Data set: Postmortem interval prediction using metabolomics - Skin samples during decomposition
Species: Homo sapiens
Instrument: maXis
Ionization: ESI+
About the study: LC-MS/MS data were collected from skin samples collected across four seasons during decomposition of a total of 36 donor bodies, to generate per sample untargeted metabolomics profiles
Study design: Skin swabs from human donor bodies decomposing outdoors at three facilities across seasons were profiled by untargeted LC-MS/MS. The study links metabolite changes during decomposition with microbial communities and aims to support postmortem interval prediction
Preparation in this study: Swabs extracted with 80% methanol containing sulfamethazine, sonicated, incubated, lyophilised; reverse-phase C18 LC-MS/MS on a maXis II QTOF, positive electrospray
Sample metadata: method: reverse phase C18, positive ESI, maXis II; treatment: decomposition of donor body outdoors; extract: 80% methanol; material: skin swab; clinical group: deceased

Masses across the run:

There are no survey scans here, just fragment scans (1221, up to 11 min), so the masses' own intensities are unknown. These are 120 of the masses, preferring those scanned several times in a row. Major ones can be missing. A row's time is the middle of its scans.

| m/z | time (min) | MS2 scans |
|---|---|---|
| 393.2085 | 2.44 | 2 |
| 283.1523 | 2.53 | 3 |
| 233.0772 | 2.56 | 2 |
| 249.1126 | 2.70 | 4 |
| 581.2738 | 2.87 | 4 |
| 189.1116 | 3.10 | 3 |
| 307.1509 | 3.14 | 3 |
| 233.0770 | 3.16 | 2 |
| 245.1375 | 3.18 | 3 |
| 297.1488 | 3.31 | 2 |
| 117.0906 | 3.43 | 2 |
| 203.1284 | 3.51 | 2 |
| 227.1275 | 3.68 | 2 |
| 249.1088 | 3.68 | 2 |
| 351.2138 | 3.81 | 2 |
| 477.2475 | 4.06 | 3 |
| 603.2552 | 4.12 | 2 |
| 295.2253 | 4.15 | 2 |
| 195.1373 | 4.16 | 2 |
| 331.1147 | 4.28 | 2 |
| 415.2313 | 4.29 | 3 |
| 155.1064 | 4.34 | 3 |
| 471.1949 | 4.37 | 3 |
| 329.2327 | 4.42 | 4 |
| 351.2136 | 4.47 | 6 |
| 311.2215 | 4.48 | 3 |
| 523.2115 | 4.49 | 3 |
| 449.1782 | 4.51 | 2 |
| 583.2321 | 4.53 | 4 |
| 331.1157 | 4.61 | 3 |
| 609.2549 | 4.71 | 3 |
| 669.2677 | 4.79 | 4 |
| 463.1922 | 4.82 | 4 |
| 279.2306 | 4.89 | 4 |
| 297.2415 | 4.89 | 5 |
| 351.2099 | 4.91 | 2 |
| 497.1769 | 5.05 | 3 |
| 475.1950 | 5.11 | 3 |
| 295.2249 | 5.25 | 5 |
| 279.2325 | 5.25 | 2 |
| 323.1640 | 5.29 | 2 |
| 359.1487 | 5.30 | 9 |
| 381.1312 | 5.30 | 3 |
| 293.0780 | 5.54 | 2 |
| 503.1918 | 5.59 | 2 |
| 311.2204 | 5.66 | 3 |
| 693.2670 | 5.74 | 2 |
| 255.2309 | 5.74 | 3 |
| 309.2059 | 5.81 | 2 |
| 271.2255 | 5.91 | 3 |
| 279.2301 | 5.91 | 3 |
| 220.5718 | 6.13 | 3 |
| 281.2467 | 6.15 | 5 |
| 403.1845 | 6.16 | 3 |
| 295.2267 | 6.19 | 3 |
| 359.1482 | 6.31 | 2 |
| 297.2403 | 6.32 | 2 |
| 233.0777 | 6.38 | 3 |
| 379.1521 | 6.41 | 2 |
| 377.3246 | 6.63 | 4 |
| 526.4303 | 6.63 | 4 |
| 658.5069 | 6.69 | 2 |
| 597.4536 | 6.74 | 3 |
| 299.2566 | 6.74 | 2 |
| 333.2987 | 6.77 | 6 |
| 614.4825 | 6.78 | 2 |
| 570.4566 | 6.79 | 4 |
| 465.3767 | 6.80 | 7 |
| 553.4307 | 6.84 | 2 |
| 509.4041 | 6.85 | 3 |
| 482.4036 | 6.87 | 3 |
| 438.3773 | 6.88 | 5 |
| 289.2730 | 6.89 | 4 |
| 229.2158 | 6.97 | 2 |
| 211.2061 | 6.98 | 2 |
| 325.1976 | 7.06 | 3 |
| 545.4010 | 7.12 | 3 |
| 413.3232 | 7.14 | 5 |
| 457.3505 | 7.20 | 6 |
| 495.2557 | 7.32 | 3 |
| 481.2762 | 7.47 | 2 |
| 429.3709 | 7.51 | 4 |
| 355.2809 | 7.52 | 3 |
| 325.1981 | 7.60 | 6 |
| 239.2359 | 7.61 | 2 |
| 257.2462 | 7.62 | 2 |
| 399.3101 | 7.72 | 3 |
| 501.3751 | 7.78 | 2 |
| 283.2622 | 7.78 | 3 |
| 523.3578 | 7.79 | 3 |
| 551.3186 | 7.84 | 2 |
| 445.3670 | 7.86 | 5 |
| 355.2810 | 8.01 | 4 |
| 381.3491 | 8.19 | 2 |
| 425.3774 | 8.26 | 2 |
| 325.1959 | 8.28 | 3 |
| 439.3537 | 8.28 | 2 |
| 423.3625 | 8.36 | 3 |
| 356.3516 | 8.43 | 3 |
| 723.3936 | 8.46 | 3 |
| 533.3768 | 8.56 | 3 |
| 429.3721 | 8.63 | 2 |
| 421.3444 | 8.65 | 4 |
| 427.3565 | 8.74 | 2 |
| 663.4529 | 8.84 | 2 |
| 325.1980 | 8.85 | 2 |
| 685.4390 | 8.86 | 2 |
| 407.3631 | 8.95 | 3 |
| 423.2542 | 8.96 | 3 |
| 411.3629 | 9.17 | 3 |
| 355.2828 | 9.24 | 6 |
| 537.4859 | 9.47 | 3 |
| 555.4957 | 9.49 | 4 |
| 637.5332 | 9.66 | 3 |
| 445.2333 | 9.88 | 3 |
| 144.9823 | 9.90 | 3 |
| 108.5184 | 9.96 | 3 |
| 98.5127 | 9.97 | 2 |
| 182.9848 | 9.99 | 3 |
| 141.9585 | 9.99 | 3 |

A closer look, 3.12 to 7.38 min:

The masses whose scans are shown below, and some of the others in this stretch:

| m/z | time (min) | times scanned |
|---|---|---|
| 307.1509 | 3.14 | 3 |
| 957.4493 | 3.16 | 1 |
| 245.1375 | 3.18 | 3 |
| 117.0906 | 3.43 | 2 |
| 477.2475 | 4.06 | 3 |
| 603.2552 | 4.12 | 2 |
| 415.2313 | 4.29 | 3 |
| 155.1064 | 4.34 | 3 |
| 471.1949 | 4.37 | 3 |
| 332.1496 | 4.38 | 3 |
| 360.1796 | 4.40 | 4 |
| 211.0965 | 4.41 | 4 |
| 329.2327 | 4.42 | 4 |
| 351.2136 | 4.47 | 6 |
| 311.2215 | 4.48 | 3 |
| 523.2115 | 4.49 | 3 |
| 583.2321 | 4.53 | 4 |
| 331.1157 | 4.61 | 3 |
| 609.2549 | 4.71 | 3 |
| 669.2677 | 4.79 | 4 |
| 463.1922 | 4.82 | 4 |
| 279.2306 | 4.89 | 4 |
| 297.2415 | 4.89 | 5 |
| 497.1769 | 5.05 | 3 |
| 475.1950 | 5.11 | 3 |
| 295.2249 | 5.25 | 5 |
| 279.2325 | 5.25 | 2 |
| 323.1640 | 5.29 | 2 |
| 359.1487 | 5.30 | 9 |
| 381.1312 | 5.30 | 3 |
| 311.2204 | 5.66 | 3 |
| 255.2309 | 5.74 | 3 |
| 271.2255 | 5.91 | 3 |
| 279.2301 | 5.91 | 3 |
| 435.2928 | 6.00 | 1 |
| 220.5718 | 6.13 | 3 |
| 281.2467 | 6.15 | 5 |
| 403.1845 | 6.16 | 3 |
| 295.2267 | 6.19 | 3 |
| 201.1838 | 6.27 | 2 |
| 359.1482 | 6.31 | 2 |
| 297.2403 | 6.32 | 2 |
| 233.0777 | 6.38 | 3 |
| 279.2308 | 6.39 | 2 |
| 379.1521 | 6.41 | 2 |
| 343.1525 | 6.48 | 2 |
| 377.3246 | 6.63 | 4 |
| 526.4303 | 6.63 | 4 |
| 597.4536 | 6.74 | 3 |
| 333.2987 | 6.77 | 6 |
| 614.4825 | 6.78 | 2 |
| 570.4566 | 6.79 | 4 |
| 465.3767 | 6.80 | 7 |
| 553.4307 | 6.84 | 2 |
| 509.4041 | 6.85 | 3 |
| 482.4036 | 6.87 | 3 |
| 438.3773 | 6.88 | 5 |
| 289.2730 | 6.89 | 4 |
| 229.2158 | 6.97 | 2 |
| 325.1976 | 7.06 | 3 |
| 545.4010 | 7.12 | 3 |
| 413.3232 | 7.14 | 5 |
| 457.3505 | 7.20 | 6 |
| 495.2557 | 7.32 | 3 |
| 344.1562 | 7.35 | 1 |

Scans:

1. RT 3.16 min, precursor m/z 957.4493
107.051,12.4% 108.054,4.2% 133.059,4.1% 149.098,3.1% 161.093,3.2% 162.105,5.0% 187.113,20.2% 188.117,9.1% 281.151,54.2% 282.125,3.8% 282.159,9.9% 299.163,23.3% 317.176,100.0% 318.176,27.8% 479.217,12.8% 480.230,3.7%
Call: Ion formula C50H69O18+; adduct and structure open.
Fragment ions: 107.051 C7H7O+ | 187.113 C13H15O+ | 281.151 C19H21O2+ | 299.163 C19H23O3+ | 317.176 C19H25O4+

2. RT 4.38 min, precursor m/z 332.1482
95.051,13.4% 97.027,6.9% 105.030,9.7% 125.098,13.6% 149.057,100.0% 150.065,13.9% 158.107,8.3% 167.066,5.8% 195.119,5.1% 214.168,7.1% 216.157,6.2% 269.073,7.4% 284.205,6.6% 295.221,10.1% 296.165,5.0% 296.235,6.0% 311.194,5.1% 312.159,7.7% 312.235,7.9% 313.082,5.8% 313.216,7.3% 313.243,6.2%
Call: Ion formula C18H22NO5+; adduct and structure open. A better scan would help confirm this. Much of the strong signal is not assigned to this ion.

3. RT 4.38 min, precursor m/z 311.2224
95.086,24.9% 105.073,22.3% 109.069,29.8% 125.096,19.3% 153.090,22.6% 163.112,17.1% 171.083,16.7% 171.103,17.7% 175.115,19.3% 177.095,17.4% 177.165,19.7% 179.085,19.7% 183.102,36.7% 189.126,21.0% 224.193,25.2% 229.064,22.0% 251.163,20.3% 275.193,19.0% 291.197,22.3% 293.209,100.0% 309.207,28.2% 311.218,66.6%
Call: Formula candidates: C18H31O4+, score 0.86. If C18H31O4+: assigned ions: 293.209 C18H29O3+, 251.163 C15H23O3+, 183.102 C10H15O3+, 177.165 C13H21+, 171.103 C9H15O3+, 163.112 C11H15O+, 153.090 C9H13O2+, 125.096 C8H13O+, 95.086 C7H11+. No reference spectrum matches.

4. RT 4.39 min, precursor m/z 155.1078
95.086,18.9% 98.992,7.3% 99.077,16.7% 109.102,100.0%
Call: C9H15O2+; most likely C9H14O2 as [M+H]+. No structure assigned.
Fragment ions: 95.086 C7H11+ loss of C2H4O2 | 109.102 C8H13+ loss of CH2O2

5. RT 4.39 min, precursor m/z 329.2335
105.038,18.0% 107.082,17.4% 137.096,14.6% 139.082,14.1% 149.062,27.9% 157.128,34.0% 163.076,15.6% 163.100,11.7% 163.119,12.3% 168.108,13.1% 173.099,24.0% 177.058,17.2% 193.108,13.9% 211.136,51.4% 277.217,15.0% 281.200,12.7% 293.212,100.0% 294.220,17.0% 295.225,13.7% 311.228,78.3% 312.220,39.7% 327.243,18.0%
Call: Ion formula C18H33O5+; adduct and structure open. A better scan would help confirm this. Much of the strong signal is not assigned to this ion.

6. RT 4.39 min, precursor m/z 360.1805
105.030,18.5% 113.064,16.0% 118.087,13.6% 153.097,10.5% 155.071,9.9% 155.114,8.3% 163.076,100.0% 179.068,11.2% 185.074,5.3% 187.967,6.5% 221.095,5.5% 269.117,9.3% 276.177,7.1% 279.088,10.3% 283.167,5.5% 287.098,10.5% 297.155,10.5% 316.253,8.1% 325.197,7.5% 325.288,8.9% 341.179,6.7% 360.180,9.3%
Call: Tentatively Di(propylene glycol) dibenzoate, CC(COCC(C)OC(=O)c1ccccc1)OC(=O)c1ccccc1 or a related isomer (C20H22O5, [M+NH4]+). A better scan would help confirm this.
Chance of each structure for C20H22O5 [M+NH4]+: Di(propylene glycol) dibenzoate, CC(COCC(C)OC(=O)c1ccccc1)OC(=O)c1ccccc1: 0.26 | 2-(2-benzoyloxypropoxy)propyl benzoate, CC(COC(=O)c1ccccc1)OCC(C)OC(=O)c1ccccc1: 0.09 | 2-(1-benzoyloxypropan-2-yloxy)propyl benzoate, CC(COC(=O)c1ccccc1)OC(C)COC(=O)c1ccccc1: 0.08 | 3-(3-benzoyloxypropoxy)propyl benzoate, O=C(OCCCOCCCOC(=O)c1ccccc1)c1ccccc1: 0.06 | something else: 0.51
Fragment ions: 155.071 C8H11O3+ | 163.076 C10H11O2+ | 269.117 C17H17O3+ loss of C3H9NO2 | 283.167 C19H23O2+ loss of CH3NO3 | 360.180 precursor

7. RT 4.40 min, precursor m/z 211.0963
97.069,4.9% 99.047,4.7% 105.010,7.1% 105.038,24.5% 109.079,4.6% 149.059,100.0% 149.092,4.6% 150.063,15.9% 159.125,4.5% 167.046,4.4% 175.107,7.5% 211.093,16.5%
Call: [M+H]+ of C11H14O4, probably 2-(2-Hydroxyethoxy)ethyl benzoate, O=C(OCCOCCO)c1ccccc1. Likely class: Benzene and substituted derivatives. A better scan would help confirm this.
Chance of each structure for C11H14O4 [M+H]+: 2-(2-Hydroxyethoxy)ethyl benzoate, O=C(OCCOCCO)c1ccccc1: 0.77 | something else: 0.23
Fragment ions: 149.059 C9H9O2+ (*CCOC(=O)c1ccccc1)

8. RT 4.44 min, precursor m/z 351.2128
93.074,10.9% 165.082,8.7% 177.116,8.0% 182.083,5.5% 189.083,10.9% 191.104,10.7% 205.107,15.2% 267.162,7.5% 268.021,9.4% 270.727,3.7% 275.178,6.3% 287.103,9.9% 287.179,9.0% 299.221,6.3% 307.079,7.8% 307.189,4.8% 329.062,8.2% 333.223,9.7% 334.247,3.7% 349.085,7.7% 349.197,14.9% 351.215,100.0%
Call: Best ion formula, uncertain: C20H31O5+. A better scan would help confirm this.

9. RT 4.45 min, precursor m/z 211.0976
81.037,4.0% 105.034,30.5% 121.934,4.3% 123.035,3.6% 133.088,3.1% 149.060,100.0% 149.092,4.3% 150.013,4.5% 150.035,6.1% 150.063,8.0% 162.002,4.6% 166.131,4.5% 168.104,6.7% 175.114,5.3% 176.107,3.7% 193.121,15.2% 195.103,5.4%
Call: [M+H]+ of C11H14O4, probably 2-(2-Hydroxyethoxy)ethyl benzoate, O=C(OCCOCCO)c1ccccc1. A better scan would help confirm this.
Chance of each structure for C11H14O4 [M+H]+: 2-(2-Hydroxyethoxy)ethyl benzoate, O=C(OCCOCCO)c1ccccc1: 0.76 | something else: 0.24
Fragment ions: 105.034 C7H5O+ benzoyl | 149.060 C9H9O2+ (*CCOC(=O)c1ccccc1)

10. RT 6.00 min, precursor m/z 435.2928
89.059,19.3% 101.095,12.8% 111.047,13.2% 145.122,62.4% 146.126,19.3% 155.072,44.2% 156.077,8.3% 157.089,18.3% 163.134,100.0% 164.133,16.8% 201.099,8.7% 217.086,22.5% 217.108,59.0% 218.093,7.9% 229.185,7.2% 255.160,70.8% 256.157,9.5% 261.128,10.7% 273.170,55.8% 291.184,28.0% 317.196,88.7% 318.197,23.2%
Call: Tentative: Bis[2-(2-butoxyethoxy)ethyl] hexandioate (C22H42O8, [M+H]+), CCCCOCCOCCOC(=O)CCCCC(=O)OCCOCCOCCCC, or a close isomer.
Fragment ions: 89.059 C4H9O2+ | 101.095 C6H13O+ | 145.122 C8H17O2+ | 155.072 C8H11O3+ | 163.134 C8H19O3+ | 217.108 C10H17O5+ | 273.170 C14H25O5+ | 317.196 C16H29O6+

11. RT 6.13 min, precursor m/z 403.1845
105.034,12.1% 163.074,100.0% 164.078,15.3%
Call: Best ion formula, uncertain: C21H27N2O6+.
Fragment ions: 105.034 C7H5O+ | 163.074 C10H11O2+

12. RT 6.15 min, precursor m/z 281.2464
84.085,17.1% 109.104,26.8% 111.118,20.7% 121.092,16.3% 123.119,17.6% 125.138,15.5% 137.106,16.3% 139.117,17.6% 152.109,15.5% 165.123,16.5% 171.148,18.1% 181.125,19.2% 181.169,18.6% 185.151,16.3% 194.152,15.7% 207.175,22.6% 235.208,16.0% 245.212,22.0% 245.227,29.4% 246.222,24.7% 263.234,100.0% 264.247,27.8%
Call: Ion formula C18H33O2+; adduct and structure open. Much of the strong signal is not assigned to this ion.

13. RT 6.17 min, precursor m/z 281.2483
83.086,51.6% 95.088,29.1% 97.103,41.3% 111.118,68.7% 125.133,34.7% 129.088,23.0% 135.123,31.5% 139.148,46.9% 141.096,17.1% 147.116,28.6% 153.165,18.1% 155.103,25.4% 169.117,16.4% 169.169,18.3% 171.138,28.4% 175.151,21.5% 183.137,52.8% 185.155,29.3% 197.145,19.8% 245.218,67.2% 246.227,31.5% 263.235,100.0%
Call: Ion formula C18H33O2+; adduct and structure open.

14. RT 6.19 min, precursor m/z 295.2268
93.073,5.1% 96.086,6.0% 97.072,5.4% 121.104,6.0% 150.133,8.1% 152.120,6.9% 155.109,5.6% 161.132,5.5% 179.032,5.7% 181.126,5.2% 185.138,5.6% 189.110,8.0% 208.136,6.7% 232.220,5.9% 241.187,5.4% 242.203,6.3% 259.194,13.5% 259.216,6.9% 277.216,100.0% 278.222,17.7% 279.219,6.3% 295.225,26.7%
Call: Ion formula C18H31O3+; adduct and structure open.
Fragment ions: 161.132 C12H17+ | 277.216 C18H29O2+ loss of H2O | 295.225 precursor

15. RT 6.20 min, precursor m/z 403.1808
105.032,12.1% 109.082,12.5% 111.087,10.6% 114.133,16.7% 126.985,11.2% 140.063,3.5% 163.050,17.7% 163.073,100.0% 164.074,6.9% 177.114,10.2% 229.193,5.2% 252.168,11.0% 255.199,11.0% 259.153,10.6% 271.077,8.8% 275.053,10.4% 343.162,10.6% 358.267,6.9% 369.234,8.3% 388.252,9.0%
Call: Best ion formula, uncertain: C21H27N2O6+. A better scan would help confirm this.
Fragment ions: 105.032 C7H5O+ | 163.050 C8H7N2O2+ | 163.073 C5H11N2O4+ | 259.153 C13H23O5+ | 271.077 C19H11O2+ | 275.053 C14H11O6+ | 343.162 C19H23N2O4+ loss of C2H4O2

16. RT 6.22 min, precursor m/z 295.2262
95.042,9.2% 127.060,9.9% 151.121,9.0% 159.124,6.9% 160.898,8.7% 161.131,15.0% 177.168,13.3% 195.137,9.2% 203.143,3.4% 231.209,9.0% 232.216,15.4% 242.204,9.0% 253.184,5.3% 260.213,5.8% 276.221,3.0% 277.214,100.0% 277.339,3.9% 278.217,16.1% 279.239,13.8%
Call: Best ion formula, uncertain: C18H31O3+.
Fragment ions: 161.131 C12H17+ | 195.137 C12H19O2+ | 231.209 C17H27+ loss of CH2O2 + H2O | 277.214 C18H29O2+ loss of H2O

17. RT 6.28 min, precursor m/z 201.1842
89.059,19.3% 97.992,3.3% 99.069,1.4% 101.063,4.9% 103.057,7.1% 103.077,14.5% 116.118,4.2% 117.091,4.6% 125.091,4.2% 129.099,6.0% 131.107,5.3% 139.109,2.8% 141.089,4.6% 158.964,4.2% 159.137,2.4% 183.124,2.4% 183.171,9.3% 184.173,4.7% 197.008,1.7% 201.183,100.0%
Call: C12H25O2+; most likely C12H24O2 as [M+H]+. No structure assigned.

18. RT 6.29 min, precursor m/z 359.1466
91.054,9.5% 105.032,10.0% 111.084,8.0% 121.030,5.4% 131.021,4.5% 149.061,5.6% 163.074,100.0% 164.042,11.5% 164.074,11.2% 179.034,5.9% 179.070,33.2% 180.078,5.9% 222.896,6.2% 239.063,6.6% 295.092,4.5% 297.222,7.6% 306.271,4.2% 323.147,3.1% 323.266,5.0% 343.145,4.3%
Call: C20H23O6+; most likely C20H22O6 as [M+H]+. No structure assigned. Likely class: Benzene and substituted derivatives.
Fragment ions: 91.054 C7H7+ | 105.032 C7H5O+ | 121.030 C7H5O2+ | 149.061 C9H9O2+ | 163.074 C10H11O2+ | 179.034 C9H7O4+ | 179.070 C10H11O3+

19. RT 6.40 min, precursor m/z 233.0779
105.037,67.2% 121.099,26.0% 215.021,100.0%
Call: Best ion formula, uncertain: C13H13O4+. Possibly formed in the source.

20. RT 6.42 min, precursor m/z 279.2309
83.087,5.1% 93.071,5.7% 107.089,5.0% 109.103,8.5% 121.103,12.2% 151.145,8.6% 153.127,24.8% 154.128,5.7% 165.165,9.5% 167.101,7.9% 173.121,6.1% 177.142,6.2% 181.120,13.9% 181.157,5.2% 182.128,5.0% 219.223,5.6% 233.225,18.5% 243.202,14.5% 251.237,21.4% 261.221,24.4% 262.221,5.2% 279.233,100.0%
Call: Ion formula C18H31O2+; adduct and structure open.

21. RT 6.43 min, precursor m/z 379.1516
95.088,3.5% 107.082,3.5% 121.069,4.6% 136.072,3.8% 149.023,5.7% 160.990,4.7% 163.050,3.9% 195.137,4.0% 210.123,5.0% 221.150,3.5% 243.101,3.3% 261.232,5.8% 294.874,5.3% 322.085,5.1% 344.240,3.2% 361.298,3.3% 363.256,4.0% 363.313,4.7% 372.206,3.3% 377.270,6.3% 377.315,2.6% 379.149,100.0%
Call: Best ion formula, uncertain: C21H24NaO5+. This ion alone may not settle the call.

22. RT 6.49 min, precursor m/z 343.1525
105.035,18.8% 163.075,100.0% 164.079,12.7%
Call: [M+H]+ of C20H22O5; best candidate, uncertain: Di(propylene glycol) dibenzoate, CC(COCC(C)OC(=O)c1ccccc1)OC(=O)c1ccccc1. A better scan would help confirm this.
Chance of each structure for C20H22O5 [M+H]+: Di(propylene glycol) dibenzoate, CC(COCC(C)OC(=O)c1ccccc1)OC(=O)c1ccccc1: 0.53 | 2-(2-benzoyloxypropoxy)propyl benzoate, CC(COC(=O)c1ccccc1)OCC(C)OC(=O)c1ccccc1: 0.07 | 3-(3-benzoyloxypropoxy)propyl benzoate, O=C(OCCCOCCCOC(=O)c1ccccc1)c1ccccc1: 0.06 | something else: 0.34
Fragment ions: 163.075 C10H11O2+

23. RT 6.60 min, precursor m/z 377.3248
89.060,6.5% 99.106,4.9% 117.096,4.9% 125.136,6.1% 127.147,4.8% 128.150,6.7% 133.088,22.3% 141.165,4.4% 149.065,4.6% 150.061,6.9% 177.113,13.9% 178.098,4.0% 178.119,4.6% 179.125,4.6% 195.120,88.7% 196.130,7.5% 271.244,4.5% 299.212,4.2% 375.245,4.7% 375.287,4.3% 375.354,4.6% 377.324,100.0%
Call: C21H45O5+; most likely C21H44O5 as [M+H]+. No structure assigned.

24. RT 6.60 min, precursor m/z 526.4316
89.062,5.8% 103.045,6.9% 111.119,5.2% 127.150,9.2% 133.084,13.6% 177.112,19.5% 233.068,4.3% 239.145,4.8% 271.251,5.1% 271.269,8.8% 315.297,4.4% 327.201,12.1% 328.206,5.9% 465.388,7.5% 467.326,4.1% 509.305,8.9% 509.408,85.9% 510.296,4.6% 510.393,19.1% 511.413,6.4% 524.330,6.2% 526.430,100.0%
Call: C27H60NO8+; most likely C27H56O8 as [M+NH4]+. No structure assigned. Likely class: Organooxygen compounds. A better scan would help confirm this.
Chance of each structure for C27H56O8 [M+NH4]+: CCCCCCCCCCCCCOCCOCCOCCOCCOCCOCCOCCO: 0.18 | CC(C)CCCCCCCCCCOCCOCCOCCOCCOCCOCCOCCO: 0.13 | something else: 0.69
Fragment ions: 327.201 C14H31O8+ | 509.408 C27H57O8+ loss of NH3 | 526.430 precursor

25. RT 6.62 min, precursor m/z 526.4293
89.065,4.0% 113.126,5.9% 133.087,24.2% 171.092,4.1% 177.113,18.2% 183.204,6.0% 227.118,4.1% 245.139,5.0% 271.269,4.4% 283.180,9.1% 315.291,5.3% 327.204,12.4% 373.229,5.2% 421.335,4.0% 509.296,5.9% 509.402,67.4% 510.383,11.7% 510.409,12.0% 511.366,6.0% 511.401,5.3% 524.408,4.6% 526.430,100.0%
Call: C27H60NO8+; most likely C27H56O8 as [M+NH4]+. No structure assigned. A better scan would help confirm this.
Chance of each structure for C27H56O8 [M+NH4]+: CCCCCCCCCCCCCOCCOCCOCCOCCOCCOCCOCCO: 0.18 | CC(C)CCCCCCCCCCOCCOCCOCCOCCOCCOCCOCCO: 0.13 | something else: 0.69
Fragment ions: 245.139 C12H21O5+ | 327.204 C14H31O8+ | 509.402 C27H57O8+ loss of NH3 | 526.430 precursor

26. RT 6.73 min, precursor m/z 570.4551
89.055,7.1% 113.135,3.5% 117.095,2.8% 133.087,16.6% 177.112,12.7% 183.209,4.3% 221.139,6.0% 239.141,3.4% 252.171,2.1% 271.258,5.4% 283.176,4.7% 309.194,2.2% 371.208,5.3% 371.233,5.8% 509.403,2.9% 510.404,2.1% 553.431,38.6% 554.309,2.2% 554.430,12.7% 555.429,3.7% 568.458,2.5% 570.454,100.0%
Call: Ion formula C29H64NO9+; adduct and structure open.
Fragment ions: 133.087 C6H13O3+ | 177.112 C8H17O4+ | 183.209 C13H27+ | 221.139 C10H21O5+ | 239.141 C17H19O+ | 283.176 C12H27O7+ | 509.403 C27H57O8+ loss of C2H7NO | 510.404 C26H56NO8+ loss of C3H8O | 553.431 C29H61O9+ loss of NH3 | 554.430 C28H60NO9+ loss of CH4 | 570.454 precursor

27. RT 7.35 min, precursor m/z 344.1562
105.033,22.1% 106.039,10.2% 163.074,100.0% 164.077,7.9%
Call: [M+H]+ of C20H22O5; best candidate, uncertain: Di(propylene glycol) dibenzoate, CC(COCC(C)OC(=O)c1ccccc1)OC(=O)c1ccccc1. The selected precursor is its M+1 isotope peak.

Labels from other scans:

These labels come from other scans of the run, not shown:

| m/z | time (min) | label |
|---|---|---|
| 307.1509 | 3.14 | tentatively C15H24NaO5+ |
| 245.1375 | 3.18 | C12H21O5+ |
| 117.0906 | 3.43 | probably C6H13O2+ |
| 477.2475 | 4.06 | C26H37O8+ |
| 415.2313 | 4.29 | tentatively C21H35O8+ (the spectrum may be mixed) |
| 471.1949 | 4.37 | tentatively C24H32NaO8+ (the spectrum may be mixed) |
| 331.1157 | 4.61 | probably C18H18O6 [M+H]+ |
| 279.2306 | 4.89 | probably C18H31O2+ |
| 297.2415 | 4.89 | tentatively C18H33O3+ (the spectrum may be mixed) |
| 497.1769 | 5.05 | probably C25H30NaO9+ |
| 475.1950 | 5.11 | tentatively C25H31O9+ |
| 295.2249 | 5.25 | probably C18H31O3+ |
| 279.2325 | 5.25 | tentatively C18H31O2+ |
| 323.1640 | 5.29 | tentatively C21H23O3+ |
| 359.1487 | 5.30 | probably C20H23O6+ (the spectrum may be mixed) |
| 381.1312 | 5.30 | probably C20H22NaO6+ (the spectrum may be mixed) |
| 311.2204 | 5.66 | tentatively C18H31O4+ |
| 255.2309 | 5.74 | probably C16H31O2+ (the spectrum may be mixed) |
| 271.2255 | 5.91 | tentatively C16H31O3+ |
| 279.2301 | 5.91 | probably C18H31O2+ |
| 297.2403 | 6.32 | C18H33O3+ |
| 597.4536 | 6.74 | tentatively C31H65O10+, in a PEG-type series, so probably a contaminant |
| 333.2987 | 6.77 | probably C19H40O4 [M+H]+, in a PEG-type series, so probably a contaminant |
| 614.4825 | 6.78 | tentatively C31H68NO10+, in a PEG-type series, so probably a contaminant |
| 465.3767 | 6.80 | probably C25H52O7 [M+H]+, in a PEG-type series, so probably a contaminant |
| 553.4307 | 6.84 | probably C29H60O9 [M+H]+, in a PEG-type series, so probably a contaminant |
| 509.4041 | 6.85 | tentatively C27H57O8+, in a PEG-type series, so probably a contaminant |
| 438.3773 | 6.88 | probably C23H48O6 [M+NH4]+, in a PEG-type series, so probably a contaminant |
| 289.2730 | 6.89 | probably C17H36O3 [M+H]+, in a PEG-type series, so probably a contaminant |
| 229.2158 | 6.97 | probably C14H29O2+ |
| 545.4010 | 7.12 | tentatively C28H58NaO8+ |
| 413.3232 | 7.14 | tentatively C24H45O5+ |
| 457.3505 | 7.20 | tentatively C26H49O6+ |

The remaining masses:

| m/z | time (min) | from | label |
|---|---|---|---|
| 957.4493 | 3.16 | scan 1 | C50H69O18+ |
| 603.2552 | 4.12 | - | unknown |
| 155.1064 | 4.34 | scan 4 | probably C9H14O2 [M+H]+ |
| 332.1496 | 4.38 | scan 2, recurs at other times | probably C18H22NO5+ (the spectrum may be mixed) (perhaps background, or a peak's tail) |
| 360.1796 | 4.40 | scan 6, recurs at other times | tentatively Di(propylene glycol) dibenzoate or an isomer, C20H22O5 [M+NH4]+, usually a lab contaminant (perhaps background, or a peak's tail) |
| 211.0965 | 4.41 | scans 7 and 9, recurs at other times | likely 2-(2-Hydroxyethoxy)ethyl benzoate, C11H14O4 [M+H]+, usually a lab contaminant (perhaps background, or a peak's tail) |
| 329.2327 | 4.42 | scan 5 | probably C18H33O5+ (the spectrum may be mixed) |
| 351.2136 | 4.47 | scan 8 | tentatively C20H31O5+ |
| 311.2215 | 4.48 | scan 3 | unknown |
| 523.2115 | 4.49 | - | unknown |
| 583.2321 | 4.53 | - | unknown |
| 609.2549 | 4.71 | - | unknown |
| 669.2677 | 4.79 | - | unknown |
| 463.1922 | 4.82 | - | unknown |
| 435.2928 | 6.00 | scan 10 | tentatively Bis[2-(2-butoxyethoxy)ethyl] hexandioate or an isomer, C22H42O8 [M+H]+, usually a lab contaminant |
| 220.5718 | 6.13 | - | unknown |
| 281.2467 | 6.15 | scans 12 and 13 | probably C18H33O2+ (the spectrum may be mixed) |
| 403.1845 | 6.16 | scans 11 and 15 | tentatively C21H27N2O6+ |
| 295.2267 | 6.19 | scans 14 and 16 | C18H31O3+ |
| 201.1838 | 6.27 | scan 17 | probably C12H24O2 [M+H]+ |
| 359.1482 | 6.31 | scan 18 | probably C20H22O6 [M+H]+ |
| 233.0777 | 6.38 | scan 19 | tentatively C13H13O4+ |
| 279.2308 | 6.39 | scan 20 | probably C18H31O2+ |
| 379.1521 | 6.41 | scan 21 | tentatively C21H24NaO5+ |
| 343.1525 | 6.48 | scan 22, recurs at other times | tentatively Di(propylene glycol) dibenzoate, C20H22O5 [M+H]+, usually a lab contaminant (perhaps background, or a peak's tail) |
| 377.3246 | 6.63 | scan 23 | probably C21H44O5 [M+H]+, in a PEG-type series, so probably a contaminant |
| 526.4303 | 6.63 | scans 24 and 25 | probably C27H56O8 [M+NH4]+, in a PEG-type series, so probably a contaminant |
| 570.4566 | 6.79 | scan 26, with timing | probably [M+NH4]+ of the molecule that gives 553.4307 (C29H60O9), in a PEG-type series, so probably a contaminant |
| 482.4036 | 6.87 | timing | probably [M+NH4]+ of the molecule that gives 465.3767 (C25H52O7), in a PEG-type series, so probably a contaminant |
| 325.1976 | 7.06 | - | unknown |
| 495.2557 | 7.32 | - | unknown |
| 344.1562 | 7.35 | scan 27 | perhaps an isotope peak of C20H23O5+ |

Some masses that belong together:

- At 6.80 min, 2 masses probably come from one molecule, C25H52O7, in a PEG-type series, so probably a contaminant: 465.3767 [M+H]+ and 482.4036 [M+NH4]+.
- At 6.84 min, 2 masses probably come from one molecule, C29H60O9, in a PEG-type series, so probably a contaminant: 553.4307 [M+H]+ and 570.4566 [M+NH4]+.